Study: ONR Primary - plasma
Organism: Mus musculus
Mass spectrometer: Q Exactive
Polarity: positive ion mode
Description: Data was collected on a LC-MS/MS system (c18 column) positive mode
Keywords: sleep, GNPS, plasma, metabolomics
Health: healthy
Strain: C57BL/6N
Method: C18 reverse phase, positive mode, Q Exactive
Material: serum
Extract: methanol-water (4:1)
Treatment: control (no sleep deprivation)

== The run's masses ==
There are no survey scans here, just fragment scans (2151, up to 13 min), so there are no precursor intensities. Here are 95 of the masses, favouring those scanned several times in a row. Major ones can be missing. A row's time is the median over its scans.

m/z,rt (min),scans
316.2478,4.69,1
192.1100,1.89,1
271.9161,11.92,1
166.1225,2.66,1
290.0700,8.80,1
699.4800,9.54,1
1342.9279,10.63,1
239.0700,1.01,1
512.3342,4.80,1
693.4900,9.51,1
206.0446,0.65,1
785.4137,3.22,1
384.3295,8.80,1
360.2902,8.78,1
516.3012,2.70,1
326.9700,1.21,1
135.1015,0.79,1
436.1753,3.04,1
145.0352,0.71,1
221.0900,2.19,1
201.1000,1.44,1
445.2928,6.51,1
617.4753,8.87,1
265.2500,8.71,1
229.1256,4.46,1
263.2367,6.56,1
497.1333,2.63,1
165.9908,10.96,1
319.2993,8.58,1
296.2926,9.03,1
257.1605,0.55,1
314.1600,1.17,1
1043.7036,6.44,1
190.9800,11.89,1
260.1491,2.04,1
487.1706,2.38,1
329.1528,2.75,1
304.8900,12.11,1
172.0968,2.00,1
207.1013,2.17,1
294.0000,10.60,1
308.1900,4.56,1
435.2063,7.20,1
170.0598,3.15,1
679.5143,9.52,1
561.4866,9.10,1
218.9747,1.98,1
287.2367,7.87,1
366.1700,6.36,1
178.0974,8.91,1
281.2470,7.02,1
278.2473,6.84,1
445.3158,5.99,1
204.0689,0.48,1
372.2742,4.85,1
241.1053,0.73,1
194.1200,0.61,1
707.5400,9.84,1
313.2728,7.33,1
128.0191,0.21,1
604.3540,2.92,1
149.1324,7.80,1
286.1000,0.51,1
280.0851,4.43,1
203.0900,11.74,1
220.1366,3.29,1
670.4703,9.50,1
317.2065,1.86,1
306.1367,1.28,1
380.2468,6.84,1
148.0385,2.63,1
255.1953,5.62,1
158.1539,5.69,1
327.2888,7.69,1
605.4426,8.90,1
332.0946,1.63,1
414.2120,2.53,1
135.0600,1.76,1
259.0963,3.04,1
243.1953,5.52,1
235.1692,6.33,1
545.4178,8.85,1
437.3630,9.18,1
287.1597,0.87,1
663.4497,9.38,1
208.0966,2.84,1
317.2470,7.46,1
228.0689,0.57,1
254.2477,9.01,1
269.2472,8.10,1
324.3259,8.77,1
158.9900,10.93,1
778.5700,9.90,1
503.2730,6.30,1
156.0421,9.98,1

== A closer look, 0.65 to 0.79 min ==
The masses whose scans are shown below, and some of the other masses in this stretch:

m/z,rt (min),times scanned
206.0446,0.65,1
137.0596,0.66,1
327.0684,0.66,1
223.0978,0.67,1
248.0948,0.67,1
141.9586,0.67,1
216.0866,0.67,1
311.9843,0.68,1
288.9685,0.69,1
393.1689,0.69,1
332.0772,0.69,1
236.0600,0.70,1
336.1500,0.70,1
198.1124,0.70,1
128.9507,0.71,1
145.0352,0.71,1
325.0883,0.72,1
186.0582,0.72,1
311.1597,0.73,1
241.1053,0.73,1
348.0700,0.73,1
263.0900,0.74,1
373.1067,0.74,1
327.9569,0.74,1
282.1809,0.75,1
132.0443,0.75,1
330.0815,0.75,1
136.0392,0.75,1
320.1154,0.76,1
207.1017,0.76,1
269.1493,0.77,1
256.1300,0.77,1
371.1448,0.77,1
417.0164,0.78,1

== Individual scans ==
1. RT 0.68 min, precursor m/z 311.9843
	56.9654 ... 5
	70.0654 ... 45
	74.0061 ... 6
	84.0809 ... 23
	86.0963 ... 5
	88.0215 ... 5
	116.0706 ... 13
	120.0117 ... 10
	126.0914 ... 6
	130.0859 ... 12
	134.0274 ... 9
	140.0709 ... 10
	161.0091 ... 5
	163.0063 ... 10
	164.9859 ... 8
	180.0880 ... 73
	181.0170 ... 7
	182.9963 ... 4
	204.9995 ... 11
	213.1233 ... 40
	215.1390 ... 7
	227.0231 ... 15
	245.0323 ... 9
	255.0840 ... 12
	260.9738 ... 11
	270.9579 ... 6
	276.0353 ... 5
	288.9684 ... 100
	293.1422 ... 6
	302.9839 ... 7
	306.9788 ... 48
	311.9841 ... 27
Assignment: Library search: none. No formula scored well. Small ions: 86.0963 C5H12N+, 84.0809 C5H10N+, 70.0654 C4H8N+.

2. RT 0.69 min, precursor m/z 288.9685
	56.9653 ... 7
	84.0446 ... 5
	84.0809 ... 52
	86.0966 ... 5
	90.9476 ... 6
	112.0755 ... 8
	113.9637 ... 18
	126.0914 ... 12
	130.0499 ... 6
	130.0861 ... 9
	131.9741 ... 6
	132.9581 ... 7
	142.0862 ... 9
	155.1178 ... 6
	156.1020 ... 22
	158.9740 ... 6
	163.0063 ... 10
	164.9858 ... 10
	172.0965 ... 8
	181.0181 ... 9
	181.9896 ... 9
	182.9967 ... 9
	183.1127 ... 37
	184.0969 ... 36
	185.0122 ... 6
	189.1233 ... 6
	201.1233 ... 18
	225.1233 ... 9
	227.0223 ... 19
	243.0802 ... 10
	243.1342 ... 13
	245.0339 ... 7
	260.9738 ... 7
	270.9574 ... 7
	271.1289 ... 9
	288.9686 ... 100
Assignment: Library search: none. No formula scored well. Neutral losses: H2O to 270.9574, CO to 260.9738. Small ions: 86.0966 C5H12N+, 84.0809 C5H10N+, 84.0446 C4H6NO+.

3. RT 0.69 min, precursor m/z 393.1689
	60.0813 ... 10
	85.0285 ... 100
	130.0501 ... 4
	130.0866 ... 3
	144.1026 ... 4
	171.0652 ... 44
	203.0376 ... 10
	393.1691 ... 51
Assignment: Ion C16H29N2O7S+, likely [M+H]+ of C16H28N2O7S; structure open. Class: Carboxylic acids and derivatives.
Structure candidates for C16H28N2O7S [M+H]+, most likely first: CC(=O)NC(CSC(C)CC(=O)OC(CC(=O)[O-])C[N+](C)(C)C)C(=O)O (in silico), p=0.15; CC(=O)NC(CSCC(C)C(=O)OC(CC(=O)[O-])C[N+](C)(C)C)C(=O)O (in silico), p=0.04; something else, p=0.81
Assigned peaks: 60.0813: C3H10N+; 85.0285: C4H5O2+; 144.1026: C7H14NO2+; 171.0652: C8H11O4+; 203.0376: C8H11O4S+; 393.1691: precursor

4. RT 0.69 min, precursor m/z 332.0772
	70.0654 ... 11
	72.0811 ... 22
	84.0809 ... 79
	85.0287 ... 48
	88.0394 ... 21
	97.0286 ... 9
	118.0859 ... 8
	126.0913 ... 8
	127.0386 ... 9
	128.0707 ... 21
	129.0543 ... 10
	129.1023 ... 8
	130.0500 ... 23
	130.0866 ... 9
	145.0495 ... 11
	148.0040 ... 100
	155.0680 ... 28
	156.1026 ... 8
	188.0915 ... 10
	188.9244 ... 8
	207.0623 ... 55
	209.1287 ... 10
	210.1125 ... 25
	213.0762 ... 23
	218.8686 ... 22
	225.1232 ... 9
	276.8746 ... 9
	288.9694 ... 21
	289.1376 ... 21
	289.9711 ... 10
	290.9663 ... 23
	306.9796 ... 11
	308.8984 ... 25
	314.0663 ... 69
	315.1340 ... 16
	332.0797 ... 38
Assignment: Ion formula probably C11H19NNaO7S+.
Assigned peaks: 70.0654: C4H8N+; 72.0811: C4H10N+; 84.0809: C5H10N+; 85.0287: C4H5O2+; 88.0394: C3H6NO2+; 97.0286: C5H5O2+; 118.0859: C5H12NO2+; 126.0913: C7H12NO+; 127.0386: C6H7O3+; 128.0707: C6H10NO2+; 129.0543: C6H9O3+; 130.0500: C5H8NO3+; 130.0866: C6H12NO2+; 145.0495: C6H9O4+; 148.0040: C2H7NNaO3S+; 155.0680: C6H12NaO3+; 156.1026: C8H14NO2+; 188.0915: C8H14NO4+; 207.0623: C9H12NaO4+; 213.0762: C10H13O5+; 314.0663: C11H17NNaO6S+ (loss of H2O); 332.0797: precursor

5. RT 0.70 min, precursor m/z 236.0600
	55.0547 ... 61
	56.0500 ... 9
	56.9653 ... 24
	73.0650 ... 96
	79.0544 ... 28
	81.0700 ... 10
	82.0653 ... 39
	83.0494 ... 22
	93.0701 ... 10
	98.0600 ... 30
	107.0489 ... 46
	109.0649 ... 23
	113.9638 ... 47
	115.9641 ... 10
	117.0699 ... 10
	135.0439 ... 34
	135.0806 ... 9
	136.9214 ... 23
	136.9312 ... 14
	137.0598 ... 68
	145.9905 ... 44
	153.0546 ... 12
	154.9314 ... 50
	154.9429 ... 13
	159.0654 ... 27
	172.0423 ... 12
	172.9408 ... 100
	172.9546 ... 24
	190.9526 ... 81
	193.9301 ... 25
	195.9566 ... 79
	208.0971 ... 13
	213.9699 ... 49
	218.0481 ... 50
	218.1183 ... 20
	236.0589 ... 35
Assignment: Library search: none. No formula scored well. Small ions: 159.0654 C7H11O4+, 117.0699 C9H9+, 109.0649 C7H9O+, 107.0489 C7H7O+, 98.0600 C5H8NO+, 93.0701 C7H9+, 83.0494 C5H7O+, 82.0653 C5H8N+, 81.0700 C6H9+, 79.0544 C6H7+, 73.0650 C4H9O+, 56.0500 C3H6N+, 55.0547 C4H7+.

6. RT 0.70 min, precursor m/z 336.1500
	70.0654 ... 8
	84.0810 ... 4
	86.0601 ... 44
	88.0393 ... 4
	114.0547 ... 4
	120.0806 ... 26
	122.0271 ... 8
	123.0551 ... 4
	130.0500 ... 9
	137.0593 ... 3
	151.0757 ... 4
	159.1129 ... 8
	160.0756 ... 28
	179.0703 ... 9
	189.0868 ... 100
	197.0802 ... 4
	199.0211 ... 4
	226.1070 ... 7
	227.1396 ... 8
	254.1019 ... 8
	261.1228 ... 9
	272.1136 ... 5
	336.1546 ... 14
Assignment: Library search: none. No formula scored well. Small ions: 130.0500 C5H8NO3+, 120.0806 C8H10N+, 86.0601 C4H8NO+, 70.0654 C4H8N+.

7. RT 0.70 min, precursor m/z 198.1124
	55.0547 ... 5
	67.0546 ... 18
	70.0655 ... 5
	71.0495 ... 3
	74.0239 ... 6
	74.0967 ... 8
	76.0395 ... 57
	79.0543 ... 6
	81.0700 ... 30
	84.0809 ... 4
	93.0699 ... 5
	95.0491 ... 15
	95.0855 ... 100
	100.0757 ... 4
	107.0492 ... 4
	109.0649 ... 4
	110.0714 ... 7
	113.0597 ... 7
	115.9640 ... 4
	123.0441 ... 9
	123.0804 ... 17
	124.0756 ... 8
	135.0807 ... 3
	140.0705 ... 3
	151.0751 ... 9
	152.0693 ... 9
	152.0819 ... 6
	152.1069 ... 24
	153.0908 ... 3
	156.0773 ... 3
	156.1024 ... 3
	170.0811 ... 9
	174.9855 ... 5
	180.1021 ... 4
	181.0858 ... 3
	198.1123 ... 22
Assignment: The ion is C10H16NO3+.
Assigned peaks: 55.0547: C4H7+; 67.0546: C5H7+; 70.0655: C4H8N+; 74.0239: C2H4NO2+; 74.0967: C4H12N+; 76.0395: C2H6NO2+; 79.0543: C6H7+; 81.0700: C6H9+; 93.0699: C7H9+; 95.0491: C6H7O+; 95.0855: C7H11+; 109.0649: C7H9O+ (loss of C3H7NO2); 113.0597: C6H9O2+ (loss of C4H7NO); 123.0441: C7H7O2+ (loss of C3H9NO); 123.0804: C8H11O+ (loss of C2H5NO2); 124.0756: C7H10NO+ (loss of C3H6O2); 151.0751: C9H11O2+ (loss of CH5NO); 152.1069: C9H14NO+ (loss of CH2O2); 170.0811: C8H12NO3+ (loss of C2H4); 180.1021: C10H14NO2+ (loss of H2O); 198.1123: precursor

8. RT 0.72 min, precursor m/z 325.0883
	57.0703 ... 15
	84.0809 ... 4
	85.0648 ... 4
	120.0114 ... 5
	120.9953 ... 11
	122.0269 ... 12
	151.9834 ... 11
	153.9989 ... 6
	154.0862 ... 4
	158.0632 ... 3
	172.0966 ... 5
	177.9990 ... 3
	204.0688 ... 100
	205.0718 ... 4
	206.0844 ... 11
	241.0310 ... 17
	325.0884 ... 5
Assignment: Ion C11H21N2O5S2+, likely [M+H]+ of C11H20N2O5S2; structure open.
Structure candidates for C11H20N2O5S2 [M+H]+, most likely first: CCCCC(=O)NC(CSSCC(N)C(=O)O)C(=O)O (in silico), p=0.22; something else, p=0.78
Assigned peaks: 57.0703: C4H9+; 84.0809: C5H10N+; 85.0648: C5H9O+; 120.0114: C3H6NO2S+; 120.9953: C3H5O3S+; 122.0269: C3H8NO2S+; 151.9834: C3H6NO2S2+; 153.9989: C3H8NO2S2+; 172.0966: C8H14NO3+; 204.0688: C8H14NO3S+; 206.0844: C8H16NO3S+; 241.0310: C6H13N2O4S2+ (loss of C5H8O); 325.0884: precursor

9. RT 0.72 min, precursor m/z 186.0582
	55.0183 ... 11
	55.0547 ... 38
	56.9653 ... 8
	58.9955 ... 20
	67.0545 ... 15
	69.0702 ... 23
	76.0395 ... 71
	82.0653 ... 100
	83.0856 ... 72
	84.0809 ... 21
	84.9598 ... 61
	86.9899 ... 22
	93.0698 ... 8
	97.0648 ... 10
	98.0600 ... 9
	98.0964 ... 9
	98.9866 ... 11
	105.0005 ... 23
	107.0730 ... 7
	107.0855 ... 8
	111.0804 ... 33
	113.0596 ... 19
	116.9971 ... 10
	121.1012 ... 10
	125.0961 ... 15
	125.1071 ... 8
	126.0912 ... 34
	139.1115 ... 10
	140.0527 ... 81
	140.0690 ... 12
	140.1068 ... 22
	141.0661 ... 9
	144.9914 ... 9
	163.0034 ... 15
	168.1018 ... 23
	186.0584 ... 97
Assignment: Ion formula probably C8H12NO2S+. Class: Carboxylic acids and derivatives.
Assigned peaks: 55.0183: C3H3O+; 55.0547: C4H7+; 58.9955: C2H3S+; 67.0545: C5H7+; 69.0702: C5H9+; 76.0395: C2H6NO2+; 82.0653: C5H8N+; 83.0856: C6H11+; 84.0809: C5H10N+; 86.9899: C3H3OS+ (loss of C5H9NO); 93.0698: C7H9+ (loss of CH3NO2S); 97.0648: C6H9O+ (loss of C2H3NOS); 98.0600: C5H8NO+ (loss of C3H4OS); 98.0964: C6H12N+ (loss of C2O2S); 105.0005: C3H5O2S+ (loss of C5H7N); 107.0855: C8H11+ (loss of HNO2S); 111.0804: C7H11O+ (loss of CHNOS); 113.0596: C6H9O2+ (loss of C2H3NS); 126.0912: C7H12NO+ (loss of COS); 140.0527: C7H10NS+ (loss of CH2O2); 186.0584: precursor

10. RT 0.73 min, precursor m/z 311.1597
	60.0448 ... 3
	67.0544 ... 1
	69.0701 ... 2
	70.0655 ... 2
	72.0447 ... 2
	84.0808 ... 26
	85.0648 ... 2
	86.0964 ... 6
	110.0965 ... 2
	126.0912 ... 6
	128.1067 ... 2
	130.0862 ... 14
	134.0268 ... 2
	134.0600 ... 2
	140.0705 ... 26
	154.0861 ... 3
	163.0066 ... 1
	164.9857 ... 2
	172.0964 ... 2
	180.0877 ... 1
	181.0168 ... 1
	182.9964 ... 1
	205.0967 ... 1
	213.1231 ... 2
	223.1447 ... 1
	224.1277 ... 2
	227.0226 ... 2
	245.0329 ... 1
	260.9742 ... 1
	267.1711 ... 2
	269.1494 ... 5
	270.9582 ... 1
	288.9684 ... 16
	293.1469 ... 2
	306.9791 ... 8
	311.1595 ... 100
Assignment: Ion C15H23N2O5+, likely [M+H]+ of C15H22N2O5; structure open. Class: Carboxylic acids and derivatives.
Structure candidates for C15H22N2O5 [M+H]+, most likely first: COc1cn(CCCCC(NC(C)=O)C(=O)O)c(C)cc1=O (in silico), p=0.07; CCc1c(O)c(=O)ccn1CCCCC(NC(C)=O)C(=O)O (in silico), p=0.03; something else, p=0.90
Assigned peaks: 60.0448: C2H6NO+; 67.0544: C5H7+; 69.0701: C5H9+; 70.0655: C4H8N+; 72.0447: C3H6NO+; 84.0808: C5H10N+; 85.0648: C5H9O+; 86.0964: C5H12N+; 110.0965: C7H12N+; 126.0912: C7H12NO+; 128.1067: C7H14NO+; 130.0862: C6H12NO2+; 134.0600: C8H8NO+; 140.0705: C7H10NO2+; 154.0861: C8H12NO2+; 172.0964: C8H14NO3+; 205.0967: C11H13N2O2+; 213.1231: C10H17N2O3+ (loss of C5H6O2); 223.1447: C12H19N2O2+ (loss of C3H4O3); 224.1277: C12H18NO3+ (loss of C3H5NO2); 267.1711: C14H23N2O3+ (loss of CO2); 269.1494: C13H21N2O4+ (loss of C2H2O); 311.1595: precursor

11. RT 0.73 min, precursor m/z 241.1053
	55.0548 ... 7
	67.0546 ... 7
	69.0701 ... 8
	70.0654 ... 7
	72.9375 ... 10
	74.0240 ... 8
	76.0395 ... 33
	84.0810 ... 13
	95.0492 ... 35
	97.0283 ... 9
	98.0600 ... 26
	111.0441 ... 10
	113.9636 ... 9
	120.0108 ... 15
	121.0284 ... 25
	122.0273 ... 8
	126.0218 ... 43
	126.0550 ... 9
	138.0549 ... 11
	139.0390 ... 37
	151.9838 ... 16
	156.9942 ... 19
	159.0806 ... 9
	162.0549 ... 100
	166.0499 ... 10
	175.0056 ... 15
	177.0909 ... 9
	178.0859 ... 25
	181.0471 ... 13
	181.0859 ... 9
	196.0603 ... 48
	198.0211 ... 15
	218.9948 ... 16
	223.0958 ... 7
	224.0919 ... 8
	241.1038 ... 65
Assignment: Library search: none. No formula scored well. Small ions: 139.0390 C7H7O3+, 111.0441 C6H7O2+, 98.0600 C5H8NO+, 97.0283 C5H5O2+, 95.0492 C6H7O+, 84.0810 C5H10N+, 76.0395 C2H6NO2+, 74.0240 C2H4NO2+, 70.0654 C4H8N+, 69.0701 C5H9+, 67.0546 C5H7+.

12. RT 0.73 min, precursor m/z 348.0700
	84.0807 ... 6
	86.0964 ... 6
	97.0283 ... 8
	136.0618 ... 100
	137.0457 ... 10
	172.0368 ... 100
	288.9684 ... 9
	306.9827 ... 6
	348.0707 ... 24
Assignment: [M+H]+ of C10H14N5O7P, probably adenosine 5'-monophosphate, Nc1ncnc2c1ncn2C1OC(COP(=O)(O)O)C(O)C1O.
Structure candidates for C10H14N5O7P [M+H]+, most likely first: adenosine 5'-monophosphate, Nc1ncnc2c1ncn2C1OC(COP(=O)(O)O)C(O)C1O, p=0.75; 2'-Adenylic acid, Nc1ncnc2c1ncn2C1OC(CO)C(O)C1OP(=O)(O)O, p=0.09; 3'-AMP, Nc1ncnc2c1ncn2C1OC(CO)C(OP(=O)(O)O)C1O, p=0.04; something else, p=0.12
Assigned peaks: 84.0807: C5H10N+; 86.0964: C5H12N+; 97.0283: C5H5O2+; 136.0618: C5H6N5+ protonated adenine; 137.0457: C5H5N4O+; 172.0368: C3H11NO5P+; 348.0707: precursor

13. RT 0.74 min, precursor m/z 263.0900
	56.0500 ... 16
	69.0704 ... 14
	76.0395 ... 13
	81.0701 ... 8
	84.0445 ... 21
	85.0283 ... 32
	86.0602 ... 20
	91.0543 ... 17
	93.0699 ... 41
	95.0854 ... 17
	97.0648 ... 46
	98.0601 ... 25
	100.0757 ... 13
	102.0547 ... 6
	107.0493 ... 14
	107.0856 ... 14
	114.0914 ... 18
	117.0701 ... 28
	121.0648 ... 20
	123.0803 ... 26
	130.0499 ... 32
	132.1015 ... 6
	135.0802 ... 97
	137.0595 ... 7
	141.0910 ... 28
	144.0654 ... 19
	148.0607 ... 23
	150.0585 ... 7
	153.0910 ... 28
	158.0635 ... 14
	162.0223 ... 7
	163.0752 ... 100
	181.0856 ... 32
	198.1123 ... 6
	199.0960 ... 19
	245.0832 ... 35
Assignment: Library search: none. No formula scored well. Small ions: 144.0654 C6H10NO3+, 141.0910 C8H13O2+, 135.0802 C9H11O+, 132.1015 C6H14NO2+, 130.0499 C5H8NO3+, 123.0803 C8H11O+, 121.0648 C8H9O+, 117.0701 C9H9+, 114.0914 C6H12NO+, 107.0856 C8H11+, 107.0493 C7H7O+, 102.0547 C4H8NO2+, 100.0757 C5H10NO+, 98.0601 C5H8NO+, 97.0648 C6H9O+, 95.0854 C7H11+, 93.0699 C7H9+, 91.0543 C7H7+, 86.0602 C4H8NO+, 85.0283 C4H5O2+, 84.0445 C4H6NO+, 81.0701 C6H9+, 76.0395 C2H6NO2+, 69.0704 C5H9+, 56.0500 C3H6N+.

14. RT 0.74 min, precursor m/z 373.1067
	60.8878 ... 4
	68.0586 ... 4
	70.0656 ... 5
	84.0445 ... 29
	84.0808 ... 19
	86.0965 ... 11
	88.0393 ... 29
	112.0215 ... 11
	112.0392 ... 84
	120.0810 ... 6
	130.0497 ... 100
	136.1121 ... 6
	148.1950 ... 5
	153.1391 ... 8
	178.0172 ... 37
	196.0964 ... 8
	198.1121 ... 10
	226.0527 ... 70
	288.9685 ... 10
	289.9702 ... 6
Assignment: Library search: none. Formula candidates: C15H21N2O7S+ 0.21. Small ions: 153.1391 C9H17N2+, 136.1121 C9H14N+, 130.0497 C5H8NO3+, 120.0810 C8H10N+, 112.0392 C5H6NO2+, 88.0393 C3H6NO2+, 86.0965 C5H12N+, 84.0808 C5H10N+, 84.0445 C4H6NO+.

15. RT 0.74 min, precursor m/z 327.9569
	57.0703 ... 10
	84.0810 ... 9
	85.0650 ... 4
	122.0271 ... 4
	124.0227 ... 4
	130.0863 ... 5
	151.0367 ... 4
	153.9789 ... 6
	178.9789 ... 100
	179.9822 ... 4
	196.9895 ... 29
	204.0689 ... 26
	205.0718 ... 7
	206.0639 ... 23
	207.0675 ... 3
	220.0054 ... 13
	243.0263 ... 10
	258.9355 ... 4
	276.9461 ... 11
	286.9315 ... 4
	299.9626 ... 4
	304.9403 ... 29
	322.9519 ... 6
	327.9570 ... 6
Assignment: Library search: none. No formula scored well. Small ions: 84.0810 C5H10N+, 57.0703 C4H9+.

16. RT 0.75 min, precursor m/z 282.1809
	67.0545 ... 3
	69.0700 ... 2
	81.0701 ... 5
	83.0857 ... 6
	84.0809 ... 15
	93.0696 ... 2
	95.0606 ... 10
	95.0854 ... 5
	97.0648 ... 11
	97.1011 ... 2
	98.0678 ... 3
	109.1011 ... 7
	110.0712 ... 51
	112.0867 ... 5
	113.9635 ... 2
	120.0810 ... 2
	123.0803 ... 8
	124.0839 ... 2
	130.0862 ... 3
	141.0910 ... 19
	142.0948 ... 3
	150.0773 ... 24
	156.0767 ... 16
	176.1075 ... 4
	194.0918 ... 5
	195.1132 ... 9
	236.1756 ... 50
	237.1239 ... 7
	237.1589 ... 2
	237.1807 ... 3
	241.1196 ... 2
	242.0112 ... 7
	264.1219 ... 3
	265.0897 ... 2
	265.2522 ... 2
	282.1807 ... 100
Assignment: [M+H]+ of C14H23N3O3; probably 3-(1H-imidazol-5-yl)-2-(octanoylamino)propanoic acid, CCCCCCCC(=O)NC(Cc1cnc[nH]1)C(=O)O or a near isomer. Class: Carboxylic acids and derivatives.
Structure candidates for C14H23N3O3 [M+H]+, most likely first: 3-(1H-imidazol-5-yl)-2-(octanoylamino)propanoic acid, CCCCCCCC(=O)NC(Cc1cnc[nH]1)C(=O)O, p=0.21; something else, p=0.79
Assigned peaks: 67.0545: C5H7+; 69.0700: C5H9+; 81.0701: C6H9+; 83.0857: C6H11+; 84.0809: C5H10N+; 93.0696: C7H9+; 95.0606: C5H7N2+; 95.0854: C7H11+; 97.0648: C6H9O+; 109.1011: C8H13+; 110.0712: C5H8N3+; 112.0867: C5H10N3+; 123.0803: C8H11O+; 130.0862: C6H12NO2+; 141.0910: C8H13O2+; 156.0767: C6H10N3O2+; 176.1075: C11H14NO+; 194.0918: C9H12N3O2+ (loss of C5H12O); 195.1132: C10H15N2O2+ (loss of C4H9NO); 236.1756: C13H22N3O+ (loss of CH2O2); 237.1239: C12H17N2O3+ (loss of C2H7N); 237.1589: C13H21N2O2+ (loss of CH3NO); 282.1807: precursor

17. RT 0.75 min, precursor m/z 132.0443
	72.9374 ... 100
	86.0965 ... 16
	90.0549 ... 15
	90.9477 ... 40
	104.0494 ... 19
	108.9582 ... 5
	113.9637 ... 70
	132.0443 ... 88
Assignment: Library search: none. No formula scored well. Neutral losses: CO to 104.0494. Small ions: 104.0494 C7H6N+.

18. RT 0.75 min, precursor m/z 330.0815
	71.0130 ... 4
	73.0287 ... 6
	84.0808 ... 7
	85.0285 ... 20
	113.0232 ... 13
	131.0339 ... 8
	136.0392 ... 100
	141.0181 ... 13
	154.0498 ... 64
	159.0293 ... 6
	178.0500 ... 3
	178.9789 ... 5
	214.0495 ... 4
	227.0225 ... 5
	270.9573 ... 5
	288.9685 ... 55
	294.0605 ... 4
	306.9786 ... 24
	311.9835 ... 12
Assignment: Ion C13H16NO9+, likely [M+H]+ of C13H15NO9; structure open. Class: Organooxygen compounds.
Assigned peaks: 71.0130: C3H3O2+; 73.0287: C3H5O2+; 84.0808: C5H10N+; 85.0285: C4H5O2+; 113.0232: C5H5O3+; 131.0339: C5H7O4+; 136.0392: C7H6NO2+; 141.0181: C6H5O4+; 154.0498: C7H8NO3+; 159.0293: C6H7O5+

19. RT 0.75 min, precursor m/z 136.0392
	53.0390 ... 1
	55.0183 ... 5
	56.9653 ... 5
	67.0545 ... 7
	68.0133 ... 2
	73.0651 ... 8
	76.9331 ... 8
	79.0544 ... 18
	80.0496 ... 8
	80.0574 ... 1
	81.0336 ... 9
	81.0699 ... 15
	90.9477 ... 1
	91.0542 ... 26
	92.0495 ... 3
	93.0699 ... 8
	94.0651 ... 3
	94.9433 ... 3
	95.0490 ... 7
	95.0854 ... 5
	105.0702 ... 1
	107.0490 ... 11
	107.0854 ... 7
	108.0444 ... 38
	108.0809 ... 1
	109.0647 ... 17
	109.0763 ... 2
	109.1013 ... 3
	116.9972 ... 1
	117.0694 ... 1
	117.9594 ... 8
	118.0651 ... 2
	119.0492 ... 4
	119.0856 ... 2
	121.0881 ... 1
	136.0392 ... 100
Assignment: The ion is C7H6NO2+.

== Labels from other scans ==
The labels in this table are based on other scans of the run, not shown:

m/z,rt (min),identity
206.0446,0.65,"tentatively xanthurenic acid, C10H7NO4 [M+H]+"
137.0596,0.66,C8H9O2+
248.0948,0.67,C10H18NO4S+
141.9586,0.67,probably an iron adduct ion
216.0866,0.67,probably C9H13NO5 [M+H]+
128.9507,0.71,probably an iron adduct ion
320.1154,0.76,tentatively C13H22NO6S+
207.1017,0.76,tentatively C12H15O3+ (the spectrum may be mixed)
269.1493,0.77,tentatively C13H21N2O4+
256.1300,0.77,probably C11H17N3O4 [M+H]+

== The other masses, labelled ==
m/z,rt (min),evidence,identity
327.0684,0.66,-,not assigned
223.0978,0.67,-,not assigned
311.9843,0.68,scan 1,not assigned
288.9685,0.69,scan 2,not assigned
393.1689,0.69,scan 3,probably C16H28N2O7S [M+H]+
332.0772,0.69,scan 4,tentatively C11H19NNaO7S+
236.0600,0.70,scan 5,not assigned
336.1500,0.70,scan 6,not assigned
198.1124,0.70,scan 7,C10H16NO3+
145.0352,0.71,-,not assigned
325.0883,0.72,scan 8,probably C11H20N2O5S2 [M+H]+
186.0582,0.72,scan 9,tentatively C8H12NO2S+
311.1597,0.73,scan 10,probably C15H22N2O5 [M+H]+
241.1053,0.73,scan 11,not assigned
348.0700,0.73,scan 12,"likely adenosine 5'-monophosphate, C10H14N5O7P [M+H]+"
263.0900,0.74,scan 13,not assigned
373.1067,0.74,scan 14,not assigned
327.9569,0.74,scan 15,not assigned
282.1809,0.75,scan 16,"likely 3-(1H-imidazol-5-yl)-2-(octanoylamino)propanoic acid or an isomer, C14H23N3O3 [M+H]+"
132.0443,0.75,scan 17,not assigned
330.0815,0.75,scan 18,probably C13H15NO9 [M+H]+
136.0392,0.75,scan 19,probably C7H6NO2+
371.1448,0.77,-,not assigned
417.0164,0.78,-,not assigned